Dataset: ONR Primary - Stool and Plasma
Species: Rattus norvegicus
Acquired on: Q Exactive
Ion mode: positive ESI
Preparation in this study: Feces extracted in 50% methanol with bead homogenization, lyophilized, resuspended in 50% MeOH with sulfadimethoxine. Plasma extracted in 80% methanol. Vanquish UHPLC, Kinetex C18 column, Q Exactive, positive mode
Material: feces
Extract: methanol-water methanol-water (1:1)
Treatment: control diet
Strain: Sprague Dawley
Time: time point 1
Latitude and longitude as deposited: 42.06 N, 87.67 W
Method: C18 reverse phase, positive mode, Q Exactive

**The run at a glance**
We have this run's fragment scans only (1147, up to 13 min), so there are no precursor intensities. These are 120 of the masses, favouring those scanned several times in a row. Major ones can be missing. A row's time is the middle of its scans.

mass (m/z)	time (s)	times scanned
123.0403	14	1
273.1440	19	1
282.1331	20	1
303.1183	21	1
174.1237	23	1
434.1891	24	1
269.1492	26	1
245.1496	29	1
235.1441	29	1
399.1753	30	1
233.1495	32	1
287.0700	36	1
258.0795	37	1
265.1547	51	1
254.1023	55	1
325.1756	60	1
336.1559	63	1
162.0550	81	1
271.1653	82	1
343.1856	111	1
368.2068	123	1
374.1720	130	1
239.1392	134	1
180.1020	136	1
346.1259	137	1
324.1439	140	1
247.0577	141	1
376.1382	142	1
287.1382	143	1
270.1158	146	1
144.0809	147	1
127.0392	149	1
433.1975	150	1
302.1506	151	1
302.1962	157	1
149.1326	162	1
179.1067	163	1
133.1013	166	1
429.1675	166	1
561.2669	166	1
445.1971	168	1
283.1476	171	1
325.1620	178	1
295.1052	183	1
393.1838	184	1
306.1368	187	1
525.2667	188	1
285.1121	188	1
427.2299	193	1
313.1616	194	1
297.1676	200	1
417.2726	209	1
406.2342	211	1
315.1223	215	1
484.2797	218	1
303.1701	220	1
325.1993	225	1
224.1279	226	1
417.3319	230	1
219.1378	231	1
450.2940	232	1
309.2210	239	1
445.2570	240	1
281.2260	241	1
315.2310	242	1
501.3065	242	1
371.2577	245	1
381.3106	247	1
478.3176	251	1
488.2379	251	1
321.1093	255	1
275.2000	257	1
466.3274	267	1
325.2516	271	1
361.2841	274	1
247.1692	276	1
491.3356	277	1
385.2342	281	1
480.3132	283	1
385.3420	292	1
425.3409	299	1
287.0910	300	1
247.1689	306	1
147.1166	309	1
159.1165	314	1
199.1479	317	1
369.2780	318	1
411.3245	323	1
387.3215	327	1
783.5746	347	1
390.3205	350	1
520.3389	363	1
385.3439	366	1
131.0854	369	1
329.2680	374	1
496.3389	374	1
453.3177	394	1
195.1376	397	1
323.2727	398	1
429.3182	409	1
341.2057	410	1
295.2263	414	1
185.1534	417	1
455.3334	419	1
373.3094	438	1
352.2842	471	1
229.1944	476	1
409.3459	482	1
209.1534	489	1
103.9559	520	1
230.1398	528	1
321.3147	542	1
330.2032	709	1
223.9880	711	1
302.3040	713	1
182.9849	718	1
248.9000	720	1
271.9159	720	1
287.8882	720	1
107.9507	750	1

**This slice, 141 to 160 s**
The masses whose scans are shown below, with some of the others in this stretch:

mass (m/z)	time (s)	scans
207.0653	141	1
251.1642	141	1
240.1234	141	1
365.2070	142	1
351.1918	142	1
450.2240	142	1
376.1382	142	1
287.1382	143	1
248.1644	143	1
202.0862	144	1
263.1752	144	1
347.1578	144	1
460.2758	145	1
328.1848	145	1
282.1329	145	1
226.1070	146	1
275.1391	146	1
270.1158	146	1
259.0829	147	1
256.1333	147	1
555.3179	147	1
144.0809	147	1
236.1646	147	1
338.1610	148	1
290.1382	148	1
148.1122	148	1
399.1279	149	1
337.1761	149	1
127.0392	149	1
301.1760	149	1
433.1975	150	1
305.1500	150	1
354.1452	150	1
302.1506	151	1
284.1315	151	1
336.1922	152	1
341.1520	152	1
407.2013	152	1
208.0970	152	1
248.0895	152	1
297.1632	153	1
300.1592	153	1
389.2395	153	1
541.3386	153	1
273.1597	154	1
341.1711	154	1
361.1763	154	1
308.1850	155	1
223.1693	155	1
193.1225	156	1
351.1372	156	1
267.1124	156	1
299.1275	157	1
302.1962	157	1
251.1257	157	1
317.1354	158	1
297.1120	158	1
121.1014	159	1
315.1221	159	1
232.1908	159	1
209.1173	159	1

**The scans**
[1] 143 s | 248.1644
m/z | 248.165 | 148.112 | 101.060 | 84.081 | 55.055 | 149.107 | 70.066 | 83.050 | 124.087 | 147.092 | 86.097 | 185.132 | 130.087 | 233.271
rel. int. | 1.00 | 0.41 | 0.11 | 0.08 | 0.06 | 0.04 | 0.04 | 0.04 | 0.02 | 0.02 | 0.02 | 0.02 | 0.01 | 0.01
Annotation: Composition C15H22NO2+; not identified further. Estimated probability 1.00.
Assigned peaks:
  m/z 55.055 C4H7+ (C11H15NO2 lost)
  m/z 70.066 C4H8N+ (C11H14O2 lost)
  m/z 83.050 C5H7O+ (C10H15NO lost)
  m/z 84.081 C5H10N+ (C10H12O2 lost)
  m/z 86.097 C5H12N+ (C10H10O2 lost)
  m/z 101.060 C5H9O2+ (C10H13N lost)
  m/z 148.112 C10H14N+ (C5H8O2 lost)
  m/z 248.165 precursor

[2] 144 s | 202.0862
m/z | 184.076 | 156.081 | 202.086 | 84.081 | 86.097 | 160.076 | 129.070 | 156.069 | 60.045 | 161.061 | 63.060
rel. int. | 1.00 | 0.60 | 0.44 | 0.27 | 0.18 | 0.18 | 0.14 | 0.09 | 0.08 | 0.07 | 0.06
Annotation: Best formula C12H11NO2 as [M+H]+; not identified further.
Assigned peaks:
  m/z 60.045 C2H6NO+ (C10H6O lost)
  m/z 129.070 C10H9+ (C2H3NO2 lost)
  m/z 156.081 C11H10N+ (CH2O2 lost)
  m/z 160.076 C10H10NO+ (C2H2O lost)
  m/z 161.061 C10H9O2+ (C2H3N lost)
  m/z 184.076 C12H10NO+ (H2O lost)
  m/z 202.086 precursor

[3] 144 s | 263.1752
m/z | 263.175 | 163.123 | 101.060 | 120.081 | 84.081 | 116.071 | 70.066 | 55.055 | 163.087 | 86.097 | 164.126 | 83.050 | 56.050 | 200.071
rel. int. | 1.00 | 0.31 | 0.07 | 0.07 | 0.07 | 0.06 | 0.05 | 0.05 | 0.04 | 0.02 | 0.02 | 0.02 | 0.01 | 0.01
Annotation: Composition C15H23N2O2+; not identified further. Estimated probability 0.96.
Ranked candidates:
  CN1CCCC1c1ccc[n+](CCCCC(=O)O)c1 as [M]+ (in silico), p=10%
  5-hydroxy-1-(4-phenylpiperazin-1-yl)pentan-1-one, O=C(CCCCO)N1CCN(c2ccccc2)CC1 as [M+H]+, p=5%
  O=C(CCCCO)N1CCCCC1c1cccnc1 as [M+H]+ (in silico), p=3%
  none of these, p=82%
Assigned peaks:
  m/z 55.055 C4H7+
  m/z 56.050 C3H6N+
  m/z 70.066 C4H8N+ (C11H15NO2 lost)
  m/z 83.050 C5H7O+ (C10H16N2O lost)
  m/z 84.081 C5H10N+ (C10H13NO2 lost)
  m/z 86.097 C5H12N+ (C10H11NO2 lost)
  m/z 101.060 C5H9O2+ (C10H14N2 lost)
  m/z 116.071 C5H10NO2+ (C10H13N lost)
  m/z 120.081 C8H10N+ (C7H13NO2 lost)
  m/z 163.087 C9H11N2O+ (C6H12O lost)
  m/z 163.123 C10H15N2+ (C5H8O2 lost)
  m/z 263.175 precursor

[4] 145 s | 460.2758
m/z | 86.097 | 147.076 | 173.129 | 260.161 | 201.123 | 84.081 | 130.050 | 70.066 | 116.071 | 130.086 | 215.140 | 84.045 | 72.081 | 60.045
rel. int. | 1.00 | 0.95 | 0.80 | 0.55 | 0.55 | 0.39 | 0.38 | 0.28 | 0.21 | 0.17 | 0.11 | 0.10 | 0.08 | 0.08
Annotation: Likely formula C20H37N5O7 ([M+H]+, ion C20H38N5O7+). Estimated probability 0.96.
Assigned peaks:
  m/z 60.045 C2H6NO+
  m/z 70.066 C4H8N+
  m/z 72.081 C4H10N+
  m/z 84.045 C4H6NO+
  m/z 84.081 C5H10N+
  m/z 86.097 C5H12N+
  m/z 116.071 C5H10NO2+
  m/z 130.050 C5H8NO3+
  m/z 130.086 C6H12NO2+
  m/z 147.076 C5H11N2O3+
  m/z 173.129 C8H17N2O2+
  m/z 201.123 C9H17N2O3+
  m/z 215.140 C10H19N2O3+
  m/z 260.161 C11H22N3O4+

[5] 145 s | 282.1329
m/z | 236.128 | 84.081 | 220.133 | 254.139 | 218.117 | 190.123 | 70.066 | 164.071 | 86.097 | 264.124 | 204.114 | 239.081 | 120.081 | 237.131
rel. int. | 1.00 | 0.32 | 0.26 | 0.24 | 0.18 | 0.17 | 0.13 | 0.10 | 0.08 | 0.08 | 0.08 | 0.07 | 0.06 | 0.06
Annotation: Likely formula C14H19NO5 ([M+H]+, ion C14H20NO5+). Estimated probability 0.97. Class: Carboxylic acids and derivatives.
Assigned peaks:
  m/z 70.066 C4H8N+
  m/z 84.081 C5H10N+ (C9H10O5 lost)
  m/z 86.097 C5H12N+ (C9H8O5 lost)
  m/z 120.081 C8H10N+ (C6H10O5 lost)
  m/z 164.071 C9H10NO2+ (C5H10O3 lost)
  m/z 190.123 C12H16NO+ (C2H4O4 lost)
  m/z 220.133 C13H18NO2+ (CH2O3 lost)
  m/z 236.128 C13H18NO3+ (CH2O2 lost)
  m/z 254.139 C13H20NO4+ (CO lost)
  m/z 264.124 C14H18NO4+ (H2O lost)

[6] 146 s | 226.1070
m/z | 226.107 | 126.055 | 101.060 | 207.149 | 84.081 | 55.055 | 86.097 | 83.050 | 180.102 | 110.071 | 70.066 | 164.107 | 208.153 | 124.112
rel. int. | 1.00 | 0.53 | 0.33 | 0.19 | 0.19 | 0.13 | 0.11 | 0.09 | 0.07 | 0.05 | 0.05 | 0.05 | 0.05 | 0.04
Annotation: Composition C11H16NO4+; not identified further. A better scan would help confirm this. Estimated probability 0.97.
Assigned peaks:
  m/z 55.055 C4H7+ (C7H9NO4 lost)
  m/z 70.066 C4H8N+ (C7H8O4 lost)
  m/z 83.050 C5H7O+ (C6H9NO3 lost)
  m/z 84.081 C5H10N+ (C6H6O4 lost)
  m/z 86.097 C5H12N+ (C6H4O4 lost)
  m/z 101.060 C5H9O2+ (C6H7NO2 lost)
  m/z 124.112 C8H14N+ (C3H2O4 lost)
  m/z 126.055 C6H8NO2+ (C5H8O2 lost)
  m/z 164.107 C10H14NO+ (CH2O3 lost)
  m/z 180.102 C10H14NO2+ (CH2O2 lost)
  m/z 226.107 precursor

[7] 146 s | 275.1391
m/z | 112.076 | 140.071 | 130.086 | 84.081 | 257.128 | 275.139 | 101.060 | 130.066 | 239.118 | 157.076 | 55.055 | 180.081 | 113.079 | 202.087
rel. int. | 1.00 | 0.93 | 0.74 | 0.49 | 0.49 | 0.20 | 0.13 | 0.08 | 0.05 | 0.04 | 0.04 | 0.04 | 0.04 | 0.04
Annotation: Composition C15H19N2O3+; not identified further. Estimated probability 0.98.
Assigned peaks:
  m/z 84.081 C5H10N+ (C10H9NO3 lost)
  m/z 101.060 C5H9O2+ (C10H10N2O lost)
  m/z 112.076 C6H10NO+ (C9H9NO2 lost)
  m/z 130.066 C9H8N+ (C6H11NO3 lost)
  m/z 130.086 C6H12NO2+ (C9H7NO lost)
  m/z 140.071 C7H10NO2+ (C8H9NO lost)
  m/z 157.076 C10H9N2+ (C5H10O3 lost)
  m/z 239.118 C15H15N2O+ (2 H2O lost)
  m/z 257.128 C15H17N2O2+ (H2O lost)
  m/z 275.139 precursor

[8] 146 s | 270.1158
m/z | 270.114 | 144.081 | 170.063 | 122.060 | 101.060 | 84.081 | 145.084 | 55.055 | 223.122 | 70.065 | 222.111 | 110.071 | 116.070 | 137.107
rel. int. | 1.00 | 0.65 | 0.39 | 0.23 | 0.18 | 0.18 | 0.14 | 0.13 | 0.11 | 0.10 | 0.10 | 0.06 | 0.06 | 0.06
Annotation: Low-mass fragments fit 122.060 C7H8NO+, 116.070 C5H10NO2+, 110.071 C5H8N3+, 101.060 C5H9O2+, 84.081 C5H10N+, 70.065 C4H8N+. Commonly read as 84.081 (lysine or pipecolate immonium), 70.065 (proline immonium), though other structures fit. Candidate ion formulas, none certain: C13H20NO3S+, score 0.39.

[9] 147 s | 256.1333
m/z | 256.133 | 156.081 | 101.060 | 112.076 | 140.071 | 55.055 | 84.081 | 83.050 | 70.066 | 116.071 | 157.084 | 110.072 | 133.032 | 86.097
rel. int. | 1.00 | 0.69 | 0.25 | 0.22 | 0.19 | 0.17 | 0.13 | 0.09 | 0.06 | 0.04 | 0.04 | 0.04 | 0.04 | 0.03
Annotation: Likely formula C16H18NO2 ([M]+, ion C16H18NO2+). Estimated probability 0.90. Class: Pyridines and derivatives.
Ranked candidates for C16H18NO2 [M]+:
  O=C(O)CCCC[n+]1ccc(-c2ccccc2)cc1 (in silico), p=18%
  O=C(O)CCCC[n+]1cccc(-c2ccccc2)c1 (in silico), p=3%
  none of these, p=79%
Assigned peaks:
  m/z 55.055 C4H7+
  m/z 70.066 C4H8N+ (C12H10O2 lost)
  m/z 83.050 C5H7O+ (C11H11NO lost)
  m/z 84.081 C5H10N+ (C11H8O2 lost)
  m/z 86.097 C5H12N+ (C11H6O2 lost)
  m/z 101.060 C5H9O2+ (C11H9N lost)
  m/z 112.076 C6H10NO+ (C10H8O lost)
  m/z 116.071 C5H10NO2+ (C11H8 lost)
  m/z 140.071 C7H10NO2+ (C9H8 lost)
  m/z 156.081 C11H10N+ (C5H8O2 lost)
  m/z 256.133 precursor

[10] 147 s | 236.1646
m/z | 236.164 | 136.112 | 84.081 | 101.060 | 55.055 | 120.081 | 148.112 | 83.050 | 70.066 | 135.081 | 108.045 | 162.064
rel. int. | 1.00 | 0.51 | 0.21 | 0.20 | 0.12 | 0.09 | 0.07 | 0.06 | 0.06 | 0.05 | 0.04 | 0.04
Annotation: Composition C14H22NO2+; not identified further. Estimated probability 0.99.
Assigned peaks:
  m/z 55.055 C4H7+ (C10H15NO2 lost)
  m/z 70.066 C4H8N+ (C10H14O2 lost)
  m/z 83.050 C5H7O+ (C9H15NO lost)
  m/z 84.081 C5H10N+ (C9H12O2 lost)
  m/z 101.060 C5H9O2+ (C9H13N lost)
  m/z 108.045 C6H6NO+ (C8H16O lost)
  m/z 120.081 C8H10N+ (C6H12O2 lost)
  m/z 135.081 C9H11O+ (C5H11NO lost)
  m/z 136.112 C9H14N+ (C5H8O2 lost)
  m/z 148.112 C10H14N+ (C4H8O2 lost)
  m/z 236.164 precursor

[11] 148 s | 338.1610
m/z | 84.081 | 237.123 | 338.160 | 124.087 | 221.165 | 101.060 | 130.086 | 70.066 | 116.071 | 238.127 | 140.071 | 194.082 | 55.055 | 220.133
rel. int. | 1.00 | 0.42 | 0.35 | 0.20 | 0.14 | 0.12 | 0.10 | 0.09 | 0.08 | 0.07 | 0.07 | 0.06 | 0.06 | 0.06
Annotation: Low-mass fragments fit 140.071 C7H10NO2+, 130.086 C6H12NO2+, 124.087 C6H10N3+, 101.060 C5H9O2+, 84.081 C5H10N+, 70.066 C4H8N+. Commonly read as 84.081 (lysine or pipecolate immonium), though other structures fit.

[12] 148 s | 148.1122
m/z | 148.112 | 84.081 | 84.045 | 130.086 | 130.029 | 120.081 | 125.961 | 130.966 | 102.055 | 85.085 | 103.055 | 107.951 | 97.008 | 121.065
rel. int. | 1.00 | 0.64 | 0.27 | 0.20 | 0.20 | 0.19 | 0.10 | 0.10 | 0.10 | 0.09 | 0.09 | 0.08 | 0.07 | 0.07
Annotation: Losses from the precursor: C2H4 to 120.081, C2H7N to 103.055. Low-mass fragments fit 120.081 C8H10N+, 103.055 C8H7+, 84.081 C5H10N+. Commonly read as 120.081 (phenylalanine immonium), 84.081 (lysine or pipecolate immonium), though other structures fit.

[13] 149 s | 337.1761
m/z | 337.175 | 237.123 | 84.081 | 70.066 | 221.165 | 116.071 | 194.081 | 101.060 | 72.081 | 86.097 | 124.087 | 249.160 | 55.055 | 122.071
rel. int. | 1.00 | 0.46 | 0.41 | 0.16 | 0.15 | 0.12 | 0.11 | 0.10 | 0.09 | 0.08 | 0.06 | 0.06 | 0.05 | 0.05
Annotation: Low-mass fragments fit 124.087 C6H10N3+, 122.071 C6H8N3+, 116.071 C5H10NO2+, 101.060 C5H9O2+, 84.081 C5H10N+, 72.081 C4H10N+. Commonly read as 84.081 (lysine or pipecolate immonium), though other structures fit.

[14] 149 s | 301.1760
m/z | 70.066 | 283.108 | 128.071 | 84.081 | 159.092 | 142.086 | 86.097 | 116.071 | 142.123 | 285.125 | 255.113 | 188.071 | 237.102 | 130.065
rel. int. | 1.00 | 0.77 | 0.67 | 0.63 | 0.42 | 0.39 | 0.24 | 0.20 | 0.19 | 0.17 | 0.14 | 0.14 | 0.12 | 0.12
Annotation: Low-mass fragments fit 142.123 C8H16NO+, 142.086 C7H12NO2+, 128.071 C6H10NO2+, 116.071 C5H10NO2+, 86.097 C5H12N+, 84.081 C5H10N+. Commonly read as 86.097 (leucine or isoleucine immonium), 84.081 (lysine or pipecolate immonium), though other structures fit.

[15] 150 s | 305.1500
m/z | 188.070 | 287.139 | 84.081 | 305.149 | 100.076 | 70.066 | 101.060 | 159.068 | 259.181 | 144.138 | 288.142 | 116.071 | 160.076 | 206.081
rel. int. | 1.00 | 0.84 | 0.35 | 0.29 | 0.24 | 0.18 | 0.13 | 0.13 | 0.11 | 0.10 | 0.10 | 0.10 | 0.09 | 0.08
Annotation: Candidate ion formulas, none certain: C16H21N2O4+, score 0.72. Top candidate: [M+H]+ of C16H20N2O4. Assuming C16H21N2O4+: peaks explained: 287.139 C16H19N2O3+, 206.081 C11H12NO3+, 188.070 C11H10NO2+, 160.076 C10H10NO+, 116.071 C5H10NO2+, 101.060 C5H9O2+, 100.076 C5H10NO+, 84.081 C5H10N+, 70.066 C4H8N+.

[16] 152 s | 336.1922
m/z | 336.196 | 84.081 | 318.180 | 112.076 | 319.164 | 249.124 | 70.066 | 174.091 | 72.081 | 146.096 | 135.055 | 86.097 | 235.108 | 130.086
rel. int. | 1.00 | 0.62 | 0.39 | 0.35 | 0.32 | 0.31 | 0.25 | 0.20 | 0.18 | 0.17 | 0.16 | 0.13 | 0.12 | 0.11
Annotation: Low-mass fragments fit 146.096 C10H12N+, 130.086 C6H12NO2+, 112.076 C6H10NO+, 86.097 C5H12N+, 84.081 C5H10N+, 72.081 C4H10N+. Commonly read as 86.097 (leucine or isoleucine immonium), 84.081 (lysine or pipecolate immonium), though other structures fit.

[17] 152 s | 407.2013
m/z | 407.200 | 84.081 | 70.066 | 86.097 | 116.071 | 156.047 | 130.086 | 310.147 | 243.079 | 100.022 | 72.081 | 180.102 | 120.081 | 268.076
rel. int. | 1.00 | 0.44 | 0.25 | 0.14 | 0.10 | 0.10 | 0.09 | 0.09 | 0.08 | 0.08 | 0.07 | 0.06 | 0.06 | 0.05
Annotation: Low-mass fragments fit 130.086 C6H12NO2+, 120.081 C8H10N+, 116.071 C5H10NO2+, 86.097 C5H12N+, 84.081 C5H10N+, 72.081 C4H10N+. Commonly read as 86.097 (leucine or isoleucine immonium), 84.081 (lysine or pipecolate immonium), though other structures fit.

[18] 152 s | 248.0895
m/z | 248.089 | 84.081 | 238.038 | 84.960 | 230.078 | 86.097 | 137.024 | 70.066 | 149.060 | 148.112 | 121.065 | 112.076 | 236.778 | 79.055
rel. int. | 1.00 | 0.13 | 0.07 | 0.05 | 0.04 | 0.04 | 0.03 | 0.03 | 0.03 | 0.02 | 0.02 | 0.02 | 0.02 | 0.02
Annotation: Likely formula C11H15NO4 ([M+Na]+, ion C11H15NNaO4+). A better scan would help confirm this. Estimated probability 0.74.
Ranked candidates for C11H15NO4 [M+Na]+:
  Etilevodopa, CCOC(=O)C(N)Cc1ccc(O)c(O)c1, p=21%
  COC(=O)C1=C(C)NC(C)=C(C(=O)OC)C1, p=3%
  none of these, p=76%
Assigned peaks:
  m/z 70.066 C4H8N+ (C7H7NaO4 lost)
  m/z 79.055 C6H7+ (C5H8NNaO4 lost)
  m/z 84.081 C5H10N+ (C6H5NaO4 lost)
  m/z 86.097 C5H12N+ (C6H3NaO4 lost)
  m/z 112.076 C6H10NO+ (C5H5NaO3 lost)
  m/z 121.065 C8H9O+ (C3H6NNaO3 lost)
  m/z 137.024 C7H5O3+ (C4H10NNaO lost)
  m/z 149.060 C9H9O2+ (C2H6NNaO2 lost)
  m/z 248.089 precursor

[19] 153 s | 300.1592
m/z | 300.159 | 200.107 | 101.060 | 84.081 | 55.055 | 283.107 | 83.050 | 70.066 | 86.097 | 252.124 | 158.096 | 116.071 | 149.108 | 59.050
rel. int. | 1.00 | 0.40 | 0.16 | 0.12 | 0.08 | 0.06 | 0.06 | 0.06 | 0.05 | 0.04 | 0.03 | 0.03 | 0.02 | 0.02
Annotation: Composition C18H22NO3+; not identified further. A better scan would help confirm this. Estimated probability 0.95.
Assigned peaks:
  m/z 55.055 C4H7+
  m/z 59.050 C3H7O+
  m/z 70.066 C4H8N+
  m/z 83.050 C5H7O+
  m/z 84.081 C5H10N+
  m/z 86.097 C5H12N+
  m/z 101.060 C5H9O2+ (C13H13NO lost)
  m/z 116.071 C5H10NO2+ (C13H12O lost)
  m/z 158.096 C11H12N+ (C7H10O3 lost)
  m/z 200.107 C13H14NO+ (C5H8O2 lost)
  m/z 300.159 precursor

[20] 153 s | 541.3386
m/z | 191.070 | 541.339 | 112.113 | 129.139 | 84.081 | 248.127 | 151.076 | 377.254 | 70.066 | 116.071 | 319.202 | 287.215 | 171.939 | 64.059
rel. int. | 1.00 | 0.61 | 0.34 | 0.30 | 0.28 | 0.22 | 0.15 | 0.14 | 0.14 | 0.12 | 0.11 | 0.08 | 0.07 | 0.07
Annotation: Likely formula C30H44N4O5 ([M+H]+, ion C30H45N4O5+). Estimated probability 0.87.
Assigned peaks:
  m/z 70.066 C4H8N+
  m/z 84.081 C5H10N+
  m/z 112.113 C7H14N+
  m/z 116.071 C5H10NO2+
  m/z 129.139 C7H17N2+
  m/z 151.076 C9H11O2+
  m/z 191.070 C11H11O3+
  m/z 248.127 C12H16N4O2+•
  m/z 319.202 C18H27N2O3+
  m/z 377.254 C20H33N4O3+ (C10H12O2 lost)
  m/z 541.339 precursor

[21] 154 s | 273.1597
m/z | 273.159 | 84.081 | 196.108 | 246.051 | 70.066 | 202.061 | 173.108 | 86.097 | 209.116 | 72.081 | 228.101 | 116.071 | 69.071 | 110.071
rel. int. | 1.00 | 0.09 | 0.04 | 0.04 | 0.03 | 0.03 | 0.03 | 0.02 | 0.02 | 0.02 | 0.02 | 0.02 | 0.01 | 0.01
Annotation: Ion formula probably C16H21N2O2+. A better scan would help confirm this. Estimated probability 0.74.
Assigned peaks:
  m/z 69.071 C5H9+
  m/z 70.066 C4H8N+
  m/z 72.081 C4H10N+
  m/z 84.081 C5H10N+ (C11H11NO2 lost)
  m/z 86.097 C5H12N+ (C11H9NO2 lost)
  m/z 116.071 C5H10NO2+ (C11H11N lost)
  m/z 173.108 C11H13N2+ (C5H8O2 lost)
  m/z 228.101 C14H14NO2+ (C2H7N lost)
  m/z 273.159 precursor

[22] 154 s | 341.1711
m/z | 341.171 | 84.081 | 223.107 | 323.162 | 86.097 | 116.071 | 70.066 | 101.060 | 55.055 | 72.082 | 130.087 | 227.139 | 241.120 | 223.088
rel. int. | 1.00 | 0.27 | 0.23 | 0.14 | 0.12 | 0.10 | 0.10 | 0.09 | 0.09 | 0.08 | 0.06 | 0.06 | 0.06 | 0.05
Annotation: Losses from the precursor: H2O to 323.162. Low-mass fragments fit 130.087 C6H12NO2+, 116.071 C5H10NO2+, 101.060 C5H9O2+, 86.097 C5H12N+, 84.081 C5H10N+. Commonly read as 86.097 (leucine or isoleucine immonium), 84.081 (lysine or pipecolate immonium), though other structures fit.

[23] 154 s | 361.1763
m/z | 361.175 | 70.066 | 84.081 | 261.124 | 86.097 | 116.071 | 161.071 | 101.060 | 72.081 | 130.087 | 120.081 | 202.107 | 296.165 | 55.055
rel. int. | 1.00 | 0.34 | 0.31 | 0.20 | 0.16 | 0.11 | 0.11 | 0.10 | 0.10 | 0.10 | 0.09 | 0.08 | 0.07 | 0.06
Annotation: Low-mass fragments fit 130.087 C6H12NO2+, 120.081 C8H10N+, 116.071 C5H10NO2+, 101.060 C5H9O2+, 86.097 C5H12N+, 72.081 C4H10N+. Commonly read as 120.081 (phenylalanine immonium), 86.097 (leucine or isoleucine immonium), though other structures fit.

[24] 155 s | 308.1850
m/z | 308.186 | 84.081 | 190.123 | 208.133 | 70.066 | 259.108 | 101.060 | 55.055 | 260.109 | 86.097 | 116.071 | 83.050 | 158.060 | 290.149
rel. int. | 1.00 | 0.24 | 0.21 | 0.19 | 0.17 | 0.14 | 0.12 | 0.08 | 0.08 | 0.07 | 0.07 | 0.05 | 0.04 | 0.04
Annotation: Ion formula probably C17H26NO4+. A better scan would help confirm this. Estimated probability 0.75.
Assigned peaks:
  m/z 55.055 C4H7+
  m/z 70.066 C4H8N+
  m/z 83.050 C5H7O+
  m/z 84.081 C5H10N+
  m/z 86.097 C5H12N+
  m/z 101.060 C5H9O2+
  m/z 116.071 C5H10NO2+ (C12H16O2 lost)
  m/z 158.060 C10H8NO+
  m/z 190.123 C12H16NO+ (C5H10O3 lost)
  m/z 208.133 C12H18NO2+ (C5H8O2 lost)
  m/z 308.186 precursor

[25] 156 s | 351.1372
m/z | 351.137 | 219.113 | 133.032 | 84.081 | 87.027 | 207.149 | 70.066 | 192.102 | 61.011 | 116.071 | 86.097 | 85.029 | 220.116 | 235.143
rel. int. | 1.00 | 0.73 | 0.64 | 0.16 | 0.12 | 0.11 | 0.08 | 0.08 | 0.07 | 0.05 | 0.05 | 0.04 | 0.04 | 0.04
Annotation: Low-mass fragments fit 116.071 C5H10NO2+, 86.097 C5H12N+, 85.029 C4H5O2+, 84.081 C5H10N+. Commonly read as 84.081 (lysine or pipecolate immonium), though other structures fit. Candidate ion formulas, none certain: C17H23N2O4S+, score 0.21.

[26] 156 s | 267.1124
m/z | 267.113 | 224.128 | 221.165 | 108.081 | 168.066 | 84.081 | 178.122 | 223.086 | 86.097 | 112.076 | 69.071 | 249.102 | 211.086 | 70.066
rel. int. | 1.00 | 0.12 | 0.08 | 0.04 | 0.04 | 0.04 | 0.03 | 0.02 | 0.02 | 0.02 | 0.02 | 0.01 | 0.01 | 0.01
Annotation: Ion formula probably C16H15N2O2+. Another ion of the same compound would help confirm this.

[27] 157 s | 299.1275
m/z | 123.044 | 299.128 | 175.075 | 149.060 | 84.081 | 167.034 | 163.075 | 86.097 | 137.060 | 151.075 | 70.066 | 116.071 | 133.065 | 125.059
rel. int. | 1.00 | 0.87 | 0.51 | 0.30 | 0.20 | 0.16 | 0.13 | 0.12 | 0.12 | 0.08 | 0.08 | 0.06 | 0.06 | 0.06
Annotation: Low-mass fragments fit 125.059 C7H9O2+, 123.044 C7H7O2+, 116.071 C5H10NO2+, 86.097 C5H12N+, 84.081 C5H10N+, 70.066 C4H8N+. Commonly read as 84.081 (lysine or pipecolate immonium), though other structures fit.

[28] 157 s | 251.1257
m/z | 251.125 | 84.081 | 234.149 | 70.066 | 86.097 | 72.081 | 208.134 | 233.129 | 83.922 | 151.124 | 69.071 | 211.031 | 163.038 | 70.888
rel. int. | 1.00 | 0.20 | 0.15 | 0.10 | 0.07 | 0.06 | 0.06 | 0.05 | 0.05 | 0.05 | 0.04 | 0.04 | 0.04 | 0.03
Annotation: Low-mass fragments fit 86.097 C5H12N+, 84.081 C5H10N+, 72.081 C4H10N+. Commonly read as 86.097 (leucine or isoleucine immonium), 84.081 (lysine or pipecolate immonium), though other structures fit.

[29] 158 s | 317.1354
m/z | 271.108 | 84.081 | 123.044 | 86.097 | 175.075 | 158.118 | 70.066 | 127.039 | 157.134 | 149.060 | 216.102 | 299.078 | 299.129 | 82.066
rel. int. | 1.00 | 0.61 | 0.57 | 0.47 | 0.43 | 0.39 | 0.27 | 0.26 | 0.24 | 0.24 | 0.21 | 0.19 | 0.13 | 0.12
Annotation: Low-mass fragments fit 158.118 C8H16NO2+, 157.134 C8H17N2O+, 127.039 C6H7O3+, 123.044 C7H7O2+, 86.097 C5H12N+, 84.081 C5H10N+. Commonly read as 86.097 (leucine or isoleucine immonium), 84.081 (lysine or pipecolate immonium), though other structures fit.

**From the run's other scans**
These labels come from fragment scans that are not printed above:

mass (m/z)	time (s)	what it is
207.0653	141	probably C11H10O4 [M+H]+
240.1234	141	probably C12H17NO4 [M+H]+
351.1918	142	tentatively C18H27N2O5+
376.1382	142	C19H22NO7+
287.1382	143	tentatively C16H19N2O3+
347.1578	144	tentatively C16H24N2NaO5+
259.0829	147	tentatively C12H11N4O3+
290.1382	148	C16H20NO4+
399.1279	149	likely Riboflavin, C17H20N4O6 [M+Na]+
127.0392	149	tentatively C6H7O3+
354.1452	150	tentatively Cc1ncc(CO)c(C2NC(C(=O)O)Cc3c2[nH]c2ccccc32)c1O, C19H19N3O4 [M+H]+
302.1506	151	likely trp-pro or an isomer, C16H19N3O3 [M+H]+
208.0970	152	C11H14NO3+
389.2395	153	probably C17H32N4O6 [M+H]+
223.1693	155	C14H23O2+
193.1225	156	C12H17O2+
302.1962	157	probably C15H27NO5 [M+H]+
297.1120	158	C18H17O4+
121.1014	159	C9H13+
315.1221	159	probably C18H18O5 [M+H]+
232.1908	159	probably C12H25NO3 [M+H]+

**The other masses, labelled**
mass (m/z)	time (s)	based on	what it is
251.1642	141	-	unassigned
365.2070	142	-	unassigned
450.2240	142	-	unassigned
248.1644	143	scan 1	C15H22NO2+
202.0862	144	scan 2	probably C12H11NO2 [M+H]+
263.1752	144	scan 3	C15H23N2O2+
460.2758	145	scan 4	probably C20H37N5O7 [M+H]+
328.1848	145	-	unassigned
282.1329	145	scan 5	probably C14H19NO5 [M+H]+
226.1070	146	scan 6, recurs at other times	probably C11H16NO4+ (perhaps background, or a peak's tail)
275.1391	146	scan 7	C15H19N2O3+
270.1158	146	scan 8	unassigned
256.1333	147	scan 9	probably C16H18NO2 [M]+
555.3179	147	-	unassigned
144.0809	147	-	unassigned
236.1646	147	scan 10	C14H22NO2+
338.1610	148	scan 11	unassigned
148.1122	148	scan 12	unassigned
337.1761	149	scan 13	unassigned
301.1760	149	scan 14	unassigned
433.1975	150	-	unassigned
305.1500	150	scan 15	unassigned
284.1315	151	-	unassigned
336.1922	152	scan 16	unassigned
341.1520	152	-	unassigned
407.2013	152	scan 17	unassigned
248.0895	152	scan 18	probably C11H15NO4 [M+Na]+
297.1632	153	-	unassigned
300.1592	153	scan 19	probably C18H22NO3+
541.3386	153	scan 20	probably C30H44N4O5 [M+H]+
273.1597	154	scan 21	tentatively C16H21N2O2+
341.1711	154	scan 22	unassigned
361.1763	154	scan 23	unassigned
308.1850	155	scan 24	tentatively C17H26NO4+
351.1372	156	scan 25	unassigned
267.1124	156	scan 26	tentatively C16H15N2O2+
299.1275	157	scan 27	unassigned
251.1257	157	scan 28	unassigned
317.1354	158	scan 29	unassigned
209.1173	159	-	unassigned